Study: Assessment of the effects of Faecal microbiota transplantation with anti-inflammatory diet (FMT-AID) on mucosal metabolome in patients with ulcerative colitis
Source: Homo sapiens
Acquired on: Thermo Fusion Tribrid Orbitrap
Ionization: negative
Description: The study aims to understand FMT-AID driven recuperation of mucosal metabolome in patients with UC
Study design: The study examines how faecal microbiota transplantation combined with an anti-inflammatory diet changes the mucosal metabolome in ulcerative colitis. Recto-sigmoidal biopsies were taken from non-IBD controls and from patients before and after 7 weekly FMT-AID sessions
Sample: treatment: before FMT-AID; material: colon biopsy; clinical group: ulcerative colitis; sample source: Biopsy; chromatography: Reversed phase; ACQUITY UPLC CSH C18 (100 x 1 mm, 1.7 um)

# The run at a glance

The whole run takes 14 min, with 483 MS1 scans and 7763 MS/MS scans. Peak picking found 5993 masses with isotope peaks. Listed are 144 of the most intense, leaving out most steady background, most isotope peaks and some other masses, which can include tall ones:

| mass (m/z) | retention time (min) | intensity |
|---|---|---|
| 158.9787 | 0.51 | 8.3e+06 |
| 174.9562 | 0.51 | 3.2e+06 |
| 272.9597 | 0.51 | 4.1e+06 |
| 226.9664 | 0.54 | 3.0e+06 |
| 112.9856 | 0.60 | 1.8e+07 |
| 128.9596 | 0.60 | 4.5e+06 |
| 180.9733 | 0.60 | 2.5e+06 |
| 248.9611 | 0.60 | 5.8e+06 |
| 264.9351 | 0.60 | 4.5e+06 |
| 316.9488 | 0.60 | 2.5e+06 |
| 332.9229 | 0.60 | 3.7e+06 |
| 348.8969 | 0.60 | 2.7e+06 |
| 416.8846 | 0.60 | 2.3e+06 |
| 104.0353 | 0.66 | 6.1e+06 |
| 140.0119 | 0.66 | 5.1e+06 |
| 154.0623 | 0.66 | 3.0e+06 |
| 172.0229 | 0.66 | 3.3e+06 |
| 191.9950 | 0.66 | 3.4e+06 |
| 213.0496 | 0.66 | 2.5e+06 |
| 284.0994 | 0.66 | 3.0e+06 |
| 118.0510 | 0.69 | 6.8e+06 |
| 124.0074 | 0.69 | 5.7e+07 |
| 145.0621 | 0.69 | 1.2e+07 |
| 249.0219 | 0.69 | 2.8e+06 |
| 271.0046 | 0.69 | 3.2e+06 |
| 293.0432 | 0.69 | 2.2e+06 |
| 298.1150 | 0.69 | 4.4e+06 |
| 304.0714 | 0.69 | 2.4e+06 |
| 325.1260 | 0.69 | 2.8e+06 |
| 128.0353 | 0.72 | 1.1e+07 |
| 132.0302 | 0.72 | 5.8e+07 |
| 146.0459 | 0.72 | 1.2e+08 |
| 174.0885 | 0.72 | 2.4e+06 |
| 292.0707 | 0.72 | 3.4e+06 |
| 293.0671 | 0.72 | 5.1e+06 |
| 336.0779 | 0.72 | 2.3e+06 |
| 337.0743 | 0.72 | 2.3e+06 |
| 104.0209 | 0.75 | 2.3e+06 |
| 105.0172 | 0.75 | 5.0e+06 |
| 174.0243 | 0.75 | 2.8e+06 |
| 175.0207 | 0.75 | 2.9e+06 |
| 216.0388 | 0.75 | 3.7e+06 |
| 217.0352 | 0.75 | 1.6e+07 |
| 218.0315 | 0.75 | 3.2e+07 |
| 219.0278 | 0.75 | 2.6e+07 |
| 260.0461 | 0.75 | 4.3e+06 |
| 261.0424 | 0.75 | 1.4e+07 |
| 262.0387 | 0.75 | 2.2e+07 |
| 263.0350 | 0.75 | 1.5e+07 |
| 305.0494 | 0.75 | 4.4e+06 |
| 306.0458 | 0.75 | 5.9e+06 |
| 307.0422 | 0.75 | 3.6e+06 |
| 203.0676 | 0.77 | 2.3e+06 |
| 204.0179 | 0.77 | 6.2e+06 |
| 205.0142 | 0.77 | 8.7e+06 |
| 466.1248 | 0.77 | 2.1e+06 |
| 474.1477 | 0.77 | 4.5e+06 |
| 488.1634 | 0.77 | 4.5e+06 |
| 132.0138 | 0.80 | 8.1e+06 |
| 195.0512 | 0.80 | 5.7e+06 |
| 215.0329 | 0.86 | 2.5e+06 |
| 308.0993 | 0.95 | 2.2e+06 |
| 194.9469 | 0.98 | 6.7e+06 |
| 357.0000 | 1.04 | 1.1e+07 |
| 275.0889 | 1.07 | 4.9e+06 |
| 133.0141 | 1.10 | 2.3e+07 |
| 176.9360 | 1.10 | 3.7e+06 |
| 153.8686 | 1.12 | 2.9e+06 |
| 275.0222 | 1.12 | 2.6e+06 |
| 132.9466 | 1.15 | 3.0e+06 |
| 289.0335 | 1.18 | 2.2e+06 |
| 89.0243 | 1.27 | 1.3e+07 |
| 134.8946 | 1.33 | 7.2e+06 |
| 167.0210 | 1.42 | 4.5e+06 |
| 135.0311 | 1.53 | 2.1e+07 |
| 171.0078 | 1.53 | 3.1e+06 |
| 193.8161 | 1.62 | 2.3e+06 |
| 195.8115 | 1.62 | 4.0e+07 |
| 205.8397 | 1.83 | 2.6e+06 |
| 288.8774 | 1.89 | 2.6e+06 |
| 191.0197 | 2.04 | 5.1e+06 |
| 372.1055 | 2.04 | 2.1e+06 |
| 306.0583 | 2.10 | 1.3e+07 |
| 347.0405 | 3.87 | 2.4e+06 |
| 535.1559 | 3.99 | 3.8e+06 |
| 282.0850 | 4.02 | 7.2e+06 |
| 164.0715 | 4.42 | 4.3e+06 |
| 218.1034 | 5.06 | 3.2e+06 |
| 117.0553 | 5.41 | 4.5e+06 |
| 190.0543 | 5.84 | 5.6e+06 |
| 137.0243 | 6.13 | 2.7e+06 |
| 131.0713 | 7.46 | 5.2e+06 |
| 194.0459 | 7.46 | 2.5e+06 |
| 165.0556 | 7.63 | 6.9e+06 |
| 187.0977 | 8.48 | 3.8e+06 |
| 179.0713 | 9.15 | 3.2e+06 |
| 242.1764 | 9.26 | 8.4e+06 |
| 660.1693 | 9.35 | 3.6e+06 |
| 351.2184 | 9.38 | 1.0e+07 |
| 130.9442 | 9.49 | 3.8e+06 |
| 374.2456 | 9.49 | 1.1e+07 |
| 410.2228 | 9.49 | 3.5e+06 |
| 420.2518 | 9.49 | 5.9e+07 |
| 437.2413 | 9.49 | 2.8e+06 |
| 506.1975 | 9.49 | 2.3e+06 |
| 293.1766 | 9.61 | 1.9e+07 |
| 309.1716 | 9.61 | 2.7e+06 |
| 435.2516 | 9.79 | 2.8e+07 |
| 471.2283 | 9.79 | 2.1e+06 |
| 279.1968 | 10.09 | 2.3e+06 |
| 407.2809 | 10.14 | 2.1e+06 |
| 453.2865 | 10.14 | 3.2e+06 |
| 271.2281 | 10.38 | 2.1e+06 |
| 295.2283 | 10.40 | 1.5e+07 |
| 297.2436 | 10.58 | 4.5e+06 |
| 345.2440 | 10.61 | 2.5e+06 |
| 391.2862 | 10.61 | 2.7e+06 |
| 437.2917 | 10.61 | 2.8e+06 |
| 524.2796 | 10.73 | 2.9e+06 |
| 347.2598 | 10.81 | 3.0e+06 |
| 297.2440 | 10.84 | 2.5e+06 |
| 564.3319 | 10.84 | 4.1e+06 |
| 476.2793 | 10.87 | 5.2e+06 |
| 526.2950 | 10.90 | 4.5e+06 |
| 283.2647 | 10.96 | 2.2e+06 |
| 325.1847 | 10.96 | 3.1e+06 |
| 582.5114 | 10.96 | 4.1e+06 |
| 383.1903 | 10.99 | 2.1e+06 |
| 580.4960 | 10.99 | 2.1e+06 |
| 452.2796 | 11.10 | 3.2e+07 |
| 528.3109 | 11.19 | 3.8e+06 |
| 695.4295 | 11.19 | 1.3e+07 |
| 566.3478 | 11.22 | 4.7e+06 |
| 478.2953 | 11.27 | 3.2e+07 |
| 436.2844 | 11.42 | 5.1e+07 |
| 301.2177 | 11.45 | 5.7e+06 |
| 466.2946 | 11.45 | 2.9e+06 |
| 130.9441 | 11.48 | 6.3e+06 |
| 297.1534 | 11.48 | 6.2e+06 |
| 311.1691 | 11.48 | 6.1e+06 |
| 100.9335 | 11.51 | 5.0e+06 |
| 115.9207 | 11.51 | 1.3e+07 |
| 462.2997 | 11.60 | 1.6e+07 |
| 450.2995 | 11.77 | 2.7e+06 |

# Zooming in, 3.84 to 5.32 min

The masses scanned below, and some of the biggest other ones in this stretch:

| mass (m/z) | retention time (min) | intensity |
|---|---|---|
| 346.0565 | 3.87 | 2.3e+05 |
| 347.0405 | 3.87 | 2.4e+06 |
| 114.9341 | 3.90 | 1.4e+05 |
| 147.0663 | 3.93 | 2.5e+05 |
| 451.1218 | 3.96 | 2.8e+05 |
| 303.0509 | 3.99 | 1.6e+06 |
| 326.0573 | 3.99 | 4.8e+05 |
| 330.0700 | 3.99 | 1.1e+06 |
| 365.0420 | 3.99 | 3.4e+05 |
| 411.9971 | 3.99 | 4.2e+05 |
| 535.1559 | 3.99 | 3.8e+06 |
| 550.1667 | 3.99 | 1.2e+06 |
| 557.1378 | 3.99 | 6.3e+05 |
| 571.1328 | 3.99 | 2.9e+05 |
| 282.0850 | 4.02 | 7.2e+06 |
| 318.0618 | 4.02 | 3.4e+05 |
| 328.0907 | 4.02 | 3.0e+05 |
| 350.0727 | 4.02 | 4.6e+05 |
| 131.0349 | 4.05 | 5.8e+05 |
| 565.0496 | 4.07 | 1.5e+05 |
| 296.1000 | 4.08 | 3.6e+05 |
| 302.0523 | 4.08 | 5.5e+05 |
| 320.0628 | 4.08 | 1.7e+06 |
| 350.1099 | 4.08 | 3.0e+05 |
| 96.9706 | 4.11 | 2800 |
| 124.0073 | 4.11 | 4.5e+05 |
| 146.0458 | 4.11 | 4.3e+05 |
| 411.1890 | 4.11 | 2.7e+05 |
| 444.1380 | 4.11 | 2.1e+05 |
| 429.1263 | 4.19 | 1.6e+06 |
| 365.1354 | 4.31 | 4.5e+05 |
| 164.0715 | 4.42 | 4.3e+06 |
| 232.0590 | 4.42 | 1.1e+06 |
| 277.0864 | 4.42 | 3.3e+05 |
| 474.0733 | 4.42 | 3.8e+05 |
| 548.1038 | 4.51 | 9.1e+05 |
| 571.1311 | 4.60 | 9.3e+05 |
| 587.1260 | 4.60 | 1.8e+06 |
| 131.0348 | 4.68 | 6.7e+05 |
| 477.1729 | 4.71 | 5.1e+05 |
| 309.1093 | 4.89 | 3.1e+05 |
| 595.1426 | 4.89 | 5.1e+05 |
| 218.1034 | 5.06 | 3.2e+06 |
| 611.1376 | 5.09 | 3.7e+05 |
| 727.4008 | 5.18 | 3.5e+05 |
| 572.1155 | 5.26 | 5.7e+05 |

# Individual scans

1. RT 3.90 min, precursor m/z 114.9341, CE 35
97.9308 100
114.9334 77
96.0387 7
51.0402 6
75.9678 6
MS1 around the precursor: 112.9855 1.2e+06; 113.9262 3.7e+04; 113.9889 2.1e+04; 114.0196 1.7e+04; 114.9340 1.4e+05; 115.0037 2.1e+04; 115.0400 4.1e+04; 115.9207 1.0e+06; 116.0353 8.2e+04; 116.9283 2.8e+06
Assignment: Likely inorganic or metal-containing ion. Estimated probability 0.65.

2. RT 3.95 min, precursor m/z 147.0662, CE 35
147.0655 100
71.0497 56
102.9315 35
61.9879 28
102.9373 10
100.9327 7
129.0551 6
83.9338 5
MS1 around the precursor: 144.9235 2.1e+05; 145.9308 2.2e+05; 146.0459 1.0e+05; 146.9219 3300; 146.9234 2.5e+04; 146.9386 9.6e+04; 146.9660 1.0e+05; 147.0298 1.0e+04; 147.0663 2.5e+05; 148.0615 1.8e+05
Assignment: Composition C6H11O4-; not identified further. The spectrum may be mixed.

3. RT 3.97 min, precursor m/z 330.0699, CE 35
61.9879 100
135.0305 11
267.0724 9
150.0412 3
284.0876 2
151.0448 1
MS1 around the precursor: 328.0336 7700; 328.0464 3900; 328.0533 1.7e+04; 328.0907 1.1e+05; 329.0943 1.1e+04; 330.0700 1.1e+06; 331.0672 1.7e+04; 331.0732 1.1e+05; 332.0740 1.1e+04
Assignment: The ion is best explained as C10H12N5O8-.
Annotated peaks:
- 135.0305 C5H3N4O-

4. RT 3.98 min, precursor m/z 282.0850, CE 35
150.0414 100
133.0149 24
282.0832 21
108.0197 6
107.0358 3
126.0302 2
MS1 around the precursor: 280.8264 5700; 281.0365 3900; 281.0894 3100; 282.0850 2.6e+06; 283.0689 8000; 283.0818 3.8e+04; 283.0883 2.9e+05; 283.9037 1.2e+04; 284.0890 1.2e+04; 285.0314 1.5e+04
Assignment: Neutral formula C10H13N5O5 ([M-H]-); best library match Guanosine, SMILES N=c1nc(O)c2ncn(C3OC(CO)C(O)C3O)c2[nH]1.
Annotated peaks:
- 282.0832 C10H12N5O5- (precursor)
- 150.0414 C5H4N5O-
- 126.0302 C4H4N3O2-
- 108.0197 C4H2N3O-
- 107.0358 C4H3N4-

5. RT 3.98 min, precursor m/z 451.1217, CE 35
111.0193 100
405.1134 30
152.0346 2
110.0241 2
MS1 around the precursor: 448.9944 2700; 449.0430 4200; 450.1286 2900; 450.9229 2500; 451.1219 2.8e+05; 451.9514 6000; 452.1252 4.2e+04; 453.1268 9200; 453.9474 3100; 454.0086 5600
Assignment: Composition C16H23N2O13-; not identified further. Estimated probability 0.99. Likely class: Pyrimidine nucleosides.
Annotated peaks:
- 405.1134 C15H21N2O11-
- 111.0193 C4H3N2O2-

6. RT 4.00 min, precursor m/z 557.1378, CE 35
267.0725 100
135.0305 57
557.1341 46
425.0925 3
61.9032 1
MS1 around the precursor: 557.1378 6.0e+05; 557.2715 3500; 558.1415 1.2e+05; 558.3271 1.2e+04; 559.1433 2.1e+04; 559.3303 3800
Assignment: Composition C20H22N8NaO10-; not identified further. Another ion of the same compound would help confirm this. Estimated probability 0.97.
Annotated peaks:
- 557.1341 C20H22N8NaO10- (precursor)
- 135.0305 C5H3N4O-

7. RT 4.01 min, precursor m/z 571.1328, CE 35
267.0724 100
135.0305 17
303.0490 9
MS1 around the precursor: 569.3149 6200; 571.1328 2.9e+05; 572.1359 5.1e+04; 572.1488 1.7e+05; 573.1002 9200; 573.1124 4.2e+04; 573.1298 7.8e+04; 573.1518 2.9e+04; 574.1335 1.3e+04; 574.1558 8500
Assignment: Composition C20H24ClN8O10-; not identified further. Another ion of the same compound would help confirm this. Estimated probability 0.91.
Annotated peaks:
- 135.0305 C5H3N4O-

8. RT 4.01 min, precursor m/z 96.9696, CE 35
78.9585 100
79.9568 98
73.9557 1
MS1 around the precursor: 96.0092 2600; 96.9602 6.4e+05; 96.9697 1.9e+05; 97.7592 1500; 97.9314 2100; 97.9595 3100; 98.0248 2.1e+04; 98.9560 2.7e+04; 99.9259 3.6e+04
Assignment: Composition H2O4P-; not identified further. Possibly formed in the source. Estimated probability 0.95.
Annotated peaks:
- 78.9585 O3P-

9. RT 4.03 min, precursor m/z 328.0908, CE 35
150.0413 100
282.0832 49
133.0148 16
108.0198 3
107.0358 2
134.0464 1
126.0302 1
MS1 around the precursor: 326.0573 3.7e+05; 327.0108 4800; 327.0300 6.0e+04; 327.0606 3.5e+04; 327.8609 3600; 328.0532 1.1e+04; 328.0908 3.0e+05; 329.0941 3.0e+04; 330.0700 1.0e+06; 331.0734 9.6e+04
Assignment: Elutes with scan 4, and together they fit one molecule, C10H13N5O5, as [M-H]- there and [M+HCOO]- here. So this ion is probably C11H14N5O7-.
Annotated peaks:
- 282.0832 C10H12N5O5-
- 150.0413 C5H4N5O-

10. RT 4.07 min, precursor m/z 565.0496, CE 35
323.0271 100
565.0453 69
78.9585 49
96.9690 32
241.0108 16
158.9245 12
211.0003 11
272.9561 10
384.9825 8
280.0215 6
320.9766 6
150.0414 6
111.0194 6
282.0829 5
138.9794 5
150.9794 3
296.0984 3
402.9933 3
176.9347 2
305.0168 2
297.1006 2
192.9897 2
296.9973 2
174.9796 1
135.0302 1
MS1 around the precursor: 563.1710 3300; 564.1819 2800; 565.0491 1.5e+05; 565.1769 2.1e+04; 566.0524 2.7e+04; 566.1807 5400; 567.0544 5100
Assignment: [M-H]-, C15H24N2O17P2, O=c1nc(O)ccn1C1OC(COP(=O)(O)OP(=O)(O)OC2OC(CO)C(O)C(O)C2O)C(O)C1O, Uridine diphosphate glucose [level 2] Isomers are not excluded.
Annotated peaks:
- 565.0453 C15H23N2O17P2- (precursor)
- 402.9933 C9H13N2O12P2-
- 384.9825 C9H11N2O11P2-
- 323.0271 C9H12N2O9P-
- 320.9766 C6H11O11P2-
- 305.0168 C9H10N2O8P-
- 280.0215 C8H11NO8P-
- 241.0108 C6H10O8P-
- 211.0003 C5H8O7P-
- 192.9897 C5H6O6P-
- 174.9796 C5H4O5P-
- 150.9794 C3H4O5P-
- 138.9794 C2H4O5P-
- 111.0194 C4H3N2O2-
- 96.9690 H2O4P-
- 78.9585 O3P-

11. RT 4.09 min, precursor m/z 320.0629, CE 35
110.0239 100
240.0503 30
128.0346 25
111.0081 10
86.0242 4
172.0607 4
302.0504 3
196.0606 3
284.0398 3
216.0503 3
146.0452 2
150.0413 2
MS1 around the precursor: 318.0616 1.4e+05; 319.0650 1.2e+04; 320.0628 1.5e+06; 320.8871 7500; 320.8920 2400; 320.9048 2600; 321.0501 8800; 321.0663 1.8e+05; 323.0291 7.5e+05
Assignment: Likely formula C11H15NO10 ([M-H]-, ion C11H14NO10-). Estimated probability 1.00.
Possible structures for C11H15NO10 [M-H]- (probability):
- O=C(O)CCC(NC(=O)CC(O)(CC(=O)O)C(=O)O)C(=O)O, p=0.47
- O=C(O)CCC(NC(=O)C(O)(CC(=O)O)CC(=O)O)C(=O)O, p=0.30
- none of these, p=0.23
Annotated peaks:
- 240.0503 C10H10NO6-
- 128.0346 C5H6NO3-
- 111.0081 C5H3O3-
- 110.0239 C5H4NO2-
- 86.0242 C3H4NO2-

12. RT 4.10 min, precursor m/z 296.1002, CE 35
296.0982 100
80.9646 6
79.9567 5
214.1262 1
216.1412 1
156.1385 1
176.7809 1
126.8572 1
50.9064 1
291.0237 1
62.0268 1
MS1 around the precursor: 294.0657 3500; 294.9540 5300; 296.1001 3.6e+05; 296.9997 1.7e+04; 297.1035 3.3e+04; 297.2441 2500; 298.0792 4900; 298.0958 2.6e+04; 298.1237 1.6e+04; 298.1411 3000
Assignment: Losses from the precursor: SO3 to 216.1412. Tentative formulas, best first: C11H22NO4S2- 0.67. Top candidate: [M-H]- of C11H23NO4S2. Assuming C11H22NO4S2-: fragment formulas: 216.1412 C11H22NOS-, 214.1262 C11H20NOS-, 156.1385 C9H18NO-, 80.9646 HO3S-.

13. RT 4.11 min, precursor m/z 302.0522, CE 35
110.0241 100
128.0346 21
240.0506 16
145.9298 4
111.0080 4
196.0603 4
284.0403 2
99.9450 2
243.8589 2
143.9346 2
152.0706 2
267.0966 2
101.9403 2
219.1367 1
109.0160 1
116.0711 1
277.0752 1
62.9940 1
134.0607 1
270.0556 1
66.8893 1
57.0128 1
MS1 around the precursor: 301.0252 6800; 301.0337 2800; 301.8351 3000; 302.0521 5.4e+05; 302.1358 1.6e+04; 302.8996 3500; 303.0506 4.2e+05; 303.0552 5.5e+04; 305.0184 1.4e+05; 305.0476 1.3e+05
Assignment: Comes out with scan 11, and together they fit one molecule, C11H15NO10, as [M-H]- there and [M-H-H2O]- here. The ion is then C11H12NO9-.
Possible structures for C11H13NO9 [M-H]- (probability):
- O=C(O)CCC(C(=O)O)N1C(=O)CC(O)(CC(=O)O)C1=O, p=0.12
- O=C(O)C=C(CC(=O)NC(CCC(=O)O)C(=O)O)C(=O)O (in silico), p=0.11
- none of these, p=0.77
Annotated peaks:
- 240.0506 C10H10NO6-
- 128.0346 C5H6NO3-
- 111.0080 C5H3O3-
- 110.0241 C5H4NO2-

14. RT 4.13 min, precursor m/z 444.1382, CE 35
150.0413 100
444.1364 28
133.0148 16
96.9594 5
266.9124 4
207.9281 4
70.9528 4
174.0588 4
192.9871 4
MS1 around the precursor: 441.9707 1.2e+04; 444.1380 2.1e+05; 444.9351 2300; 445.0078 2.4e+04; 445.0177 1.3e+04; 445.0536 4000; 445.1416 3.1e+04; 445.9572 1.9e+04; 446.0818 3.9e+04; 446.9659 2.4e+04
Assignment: Likely formula C16H23N5O10 ([M-H]-, ion C16H22N5O10-). Estimated probability 0.97.
Annotated peaks:
- 444.1364 C16H22N5O10- (precursor)
- 150.0413 C5H4N5O-

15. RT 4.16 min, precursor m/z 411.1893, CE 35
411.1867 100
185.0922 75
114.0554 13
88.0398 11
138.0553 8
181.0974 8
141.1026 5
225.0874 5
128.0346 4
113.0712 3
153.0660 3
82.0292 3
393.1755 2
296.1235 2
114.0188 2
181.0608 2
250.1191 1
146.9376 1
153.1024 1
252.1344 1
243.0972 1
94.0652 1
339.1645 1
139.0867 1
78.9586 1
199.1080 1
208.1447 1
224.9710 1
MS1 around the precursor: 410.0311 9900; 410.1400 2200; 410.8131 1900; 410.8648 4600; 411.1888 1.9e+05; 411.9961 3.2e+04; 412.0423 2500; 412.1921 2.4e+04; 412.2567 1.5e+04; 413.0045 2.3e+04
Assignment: Likely formula C18H28N4O7 ([M-H]-, ion C18H27N4O7-). Estimated probability 0.98. Likely class: Polypeptides.
Possible structures for C18H28N4O7 [M-H]- (probability):
- CC(NC(=O)C1CCCN1C(=O)C1CCCN1C(=O)C(N)CCC(=O)O)C(=O)O (in silico), p=0.10
- CC(NC(=O)C1CCCN1C(=O)C(CCC(=O)O)NC(=O)C1CCCN1)C(=O)O (in silico), p=0.08
- none of these, p=0.82
Annotated peaks:
- 411.1867 C18H27N4O7- (precursor)
- 225.0874 C10H13N2O4-
- 185.0922 C8H13N2O3-
- 181.0974 C9H13N2O2-
- 141.1026 C7H13N2O-
- 138.0553 C7H8NO2-
- 128.0346 C5H6NO3-
- 114.0554 C5H8NO2-
- 113.0712 C5H9N2O-
- 88.0398 C3H6NO2-

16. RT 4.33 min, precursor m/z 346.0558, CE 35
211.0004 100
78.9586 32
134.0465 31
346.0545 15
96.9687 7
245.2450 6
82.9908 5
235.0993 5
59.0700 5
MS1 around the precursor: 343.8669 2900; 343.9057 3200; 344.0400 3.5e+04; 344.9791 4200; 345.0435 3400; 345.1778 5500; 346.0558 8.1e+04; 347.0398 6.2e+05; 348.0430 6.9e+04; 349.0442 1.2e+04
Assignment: Composition C10H13N5O7P-; not identified further. Estimated probability 1.00.
Annotated peaks:
- 346.0545 C10H13N5O7P- (precursor)
- 211.0004 C5H8O7P-
- 134.0465 C5H4N5-
- 96.9687 H2O4P-
- 82.9908 H4O3P-
- 78.9586 O3P-

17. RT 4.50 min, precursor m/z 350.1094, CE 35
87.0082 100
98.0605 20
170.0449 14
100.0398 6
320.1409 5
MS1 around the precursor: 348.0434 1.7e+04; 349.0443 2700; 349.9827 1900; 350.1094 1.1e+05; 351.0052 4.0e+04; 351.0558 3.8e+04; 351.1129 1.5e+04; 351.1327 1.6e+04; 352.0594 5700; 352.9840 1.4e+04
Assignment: Likely formula C13H21NO10 ([M-H]-, ion C13H20NO10-). Estimated probability 0.96. Likely class: Organooxygen compounds.
Possible structures for C13H21NO10 [M-H]- (probability):
- N-Acetyl-9-O-acetylneuraminic acid, CC(=O)NC1C(O)CC(O)(C(=O)O)OC1C(O)C(O)COC(C)=O, p=0.47
- 7-O-Acetyl-N-acetylneuraminic acid, CC(=O)NC1C(O)CC(O)(C(=O)O)OC1C(OC(C)=O)C(O)CO, p=0.10
- CC(=O)NC(C(O)CC(=O)C(=O)O)C(O)C(O)C(O)COC(C)=O, p=0.05
- CC(=O)NC1C(O)CC(O)(C(=O)O)OC1C(O)C(CO)OC(C)=O, p=0.04
- CC(=O)NC1C(OC(C)=O)CC(O)(C(=O)O)OC1C(O)C(O)CO, p=0.03
- none of these, p=0.31
Annotated peaks:
- 170.0449 C7H8NO4-
- 100.0398 C4H6NO2-
- 98.0605 C5H8NO-
- 87.0082 C3H3O3-

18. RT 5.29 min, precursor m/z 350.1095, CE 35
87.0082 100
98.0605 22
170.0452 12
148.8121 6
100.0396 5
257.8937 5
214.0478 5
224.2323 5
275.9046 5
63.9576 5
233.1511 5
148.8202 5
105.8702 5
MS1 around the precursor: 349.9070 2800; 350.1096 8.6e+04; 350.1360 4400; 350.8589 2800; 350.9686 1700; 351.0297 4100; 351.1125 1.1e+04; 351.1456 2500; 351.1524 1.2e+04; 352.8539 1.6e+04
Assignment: Likely formula C13H21NO10 ([M-H]-, ion C13H20NO10-). Estimated probability 0.92. Likely class: Organooxygen compounds.
Possible structures for C13H21NO10 [M-H]- (probability):
- N-Acetyl-9-O-acetylneuraminic acid, CC(=O)NC1C(O)CC(O)(C(=O)O)OC1C(O)C(O)COC(C)=O, p=0.49
- 7-O-Acetyl-N-acetylneuraminic acid, CC(=O)NC1C(O)CC(O)(C(=O)O)OC1C(OC(C)=O)C(O)CO, p=0.11
- CC(=O)NC1C(OC(C)=O)CC(O)(C(=O)O)OC1C(O)C(O)CO, p=0.06
- CC(=O)NC1C(O)CC(O)(C(=O)O)OC1C(O)C(CO)OC(C)=O, p=0.04
- none of these, p=0.30
Annotated peaks:
- 170.0452 C7H8NO4-
- 100.0396 C4H6NO2-
- 98.0605 C5H8NO-
- 87.0082 C3H3O3-

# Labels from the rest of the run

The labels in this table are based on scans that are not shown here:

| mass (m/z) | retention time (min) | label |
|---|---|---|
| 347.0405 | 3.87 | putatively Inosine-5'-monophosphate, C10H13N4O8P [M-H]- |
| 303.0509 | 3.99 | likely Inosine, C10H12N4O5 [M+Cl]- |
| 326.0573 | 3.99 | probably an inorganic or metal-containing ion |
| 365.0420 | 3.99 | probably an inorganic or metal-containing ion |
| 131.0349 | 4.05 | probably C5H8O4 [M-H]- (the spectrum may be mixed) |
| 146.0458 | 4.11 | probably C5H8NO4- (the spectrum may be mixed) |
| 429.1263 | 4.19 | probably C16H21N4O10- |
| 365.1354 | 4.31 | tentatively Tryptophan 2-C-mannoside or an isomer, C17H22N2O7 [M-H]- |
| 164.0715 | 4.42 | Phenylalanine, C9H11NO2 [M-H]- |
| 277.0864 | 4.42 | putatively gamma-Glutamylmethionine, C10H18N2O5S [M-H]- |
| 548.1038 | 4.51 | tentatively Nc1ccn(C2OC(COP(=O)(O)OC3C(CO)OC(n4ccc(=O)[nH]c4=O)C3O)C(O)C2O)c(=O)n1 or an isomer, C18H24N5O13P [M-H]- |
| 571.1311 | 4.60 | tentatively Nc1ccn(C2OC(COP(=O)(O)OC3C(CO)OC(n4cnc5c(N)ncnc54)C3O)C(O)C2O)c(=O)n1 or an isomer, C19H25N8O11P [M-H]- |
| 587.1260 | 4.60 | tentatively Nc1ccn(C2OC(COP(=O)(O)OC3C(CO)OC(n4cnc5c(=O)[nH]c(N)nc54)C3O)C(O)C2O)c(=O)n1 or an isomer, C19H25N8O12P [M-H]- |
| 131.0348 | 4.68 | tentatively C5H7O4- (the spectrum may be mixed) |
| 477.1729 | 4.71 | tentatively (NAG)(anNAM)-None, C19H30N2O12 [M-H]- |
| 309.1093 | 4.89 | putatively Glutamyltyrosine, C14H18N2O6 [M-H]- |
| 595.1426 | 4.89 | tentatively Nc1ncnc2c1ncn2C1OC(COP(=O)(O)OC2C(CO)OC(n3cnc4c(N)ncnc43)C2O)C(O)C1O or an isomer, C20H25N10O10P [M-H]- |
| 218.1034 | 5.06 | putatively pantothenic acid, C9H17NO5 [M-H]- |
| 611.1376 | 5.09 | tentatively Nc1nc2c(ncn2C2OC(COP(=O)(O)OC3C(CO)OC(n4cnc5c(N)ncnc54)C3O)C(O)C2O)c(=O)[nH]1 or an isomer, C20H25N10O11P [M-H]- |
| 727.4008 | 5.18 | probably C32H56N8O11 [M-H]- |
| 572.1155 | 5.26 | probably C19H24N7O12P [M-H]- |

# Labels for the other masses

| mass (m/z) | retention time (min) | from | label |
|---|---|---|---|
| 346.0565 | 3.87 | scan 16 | C10H13N5O7P- |
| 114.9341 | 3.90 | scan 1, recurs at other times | probably an inorganic or metal-containing ion (perhaps background, or a peak's tail) |
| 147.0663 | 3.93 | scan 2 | probably C6H11O4- (the spectrum may be mixed) |
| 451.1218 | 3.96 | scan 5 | C16H23N2O13- |
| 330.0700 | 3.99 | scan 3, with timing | probably [M+NO3]- of the molecule that gives 303.0509 (likely Inosine) |
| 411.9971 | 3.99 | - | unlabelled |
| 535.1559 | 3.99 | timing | probably [2M-H]- of the molecule that gives 303.0509 (likely Inosine) |
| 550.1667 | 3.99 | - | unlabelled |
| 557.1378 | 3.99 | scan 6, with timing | probably [2M+Na-2H]- of the molecule that gives 303.0509 (likely Inosine) |
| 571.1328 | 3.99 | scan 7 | probably C20H24ClN8O10- |
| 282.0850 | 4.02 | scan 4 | putatively Guanosine, C10H13N5O5 [M-H]- |
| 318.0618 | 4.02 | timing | probably [M+Cl]- of the molecule that gives 282.0850 (putatively Guanosine) |
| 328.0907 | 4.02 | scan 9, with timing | probably [M+HCOO]- of the molecule that gives 282.0850 (putatively Guanosine) |
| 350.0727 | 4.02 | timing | probably [M-H+HCOONa]- of the molecule that gives 282.0850 (putatively Guanosine) |
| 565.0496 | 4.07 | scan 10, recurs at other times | putatively Uridine diphosphate glucose or an isomer, C15H24N2O17P2 [M-H]- (perhaps background, or a peak's tail) |
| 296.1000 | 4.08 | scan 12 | unlabelled |
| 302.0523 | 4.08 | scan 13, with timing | probably [M-H-H2O]- of the molecule that gives 320.0628 (C11H15NO10) |
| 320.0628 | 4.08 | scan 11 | probably C11H15NO10 [M-H]- |
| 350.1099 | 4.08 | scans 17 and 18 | probably C13H21NO10 [M-H]- |
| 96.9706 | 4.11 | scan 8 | probably H2O4P- |
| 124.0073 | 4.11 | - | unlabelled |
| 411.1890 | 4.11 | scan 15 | probably C18H28N4O7 [M-H]- |
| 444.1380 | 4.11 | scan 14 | probably C16H23N5O10 [M-H]- |
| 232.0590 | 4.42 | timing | probably [M-H+HCOONa]- of the molecule that gives 164.0715 (Phenylalanine) |
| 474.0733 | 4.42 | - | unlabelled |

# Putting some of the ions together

- At 3.99 min, 4 masses probably come from one molecule, likely Inosine (C10H12N4O5): 303.0509 [M+Cl]-, 330.0700 [M+NO3]-, 535.1559 [2M-H]- and 557.1378 [2M+Na-2H]-.
- At 4.02 min, 4 masses probably come from one molecule, putatively Guanosine (C10H13N5O5): 282.0850 [M-H]-, 328.0907 [M+HCOO]-, 318.0618 [M+Cl]- and 350.0727 [M-H+HCOONa]-.
- At 4.08 min, 2 masses probably come from one molecule, C11H15NO10: 320.0628 [M-H]- and 302.0523 [M-H-H2O]-.
- At 4.42 min, 2 masses probably come from one molecule, Phenylalanine (C9H11NO2): 164.0715 [M-H]- and 232.0590 [M-H+HCOONa]-.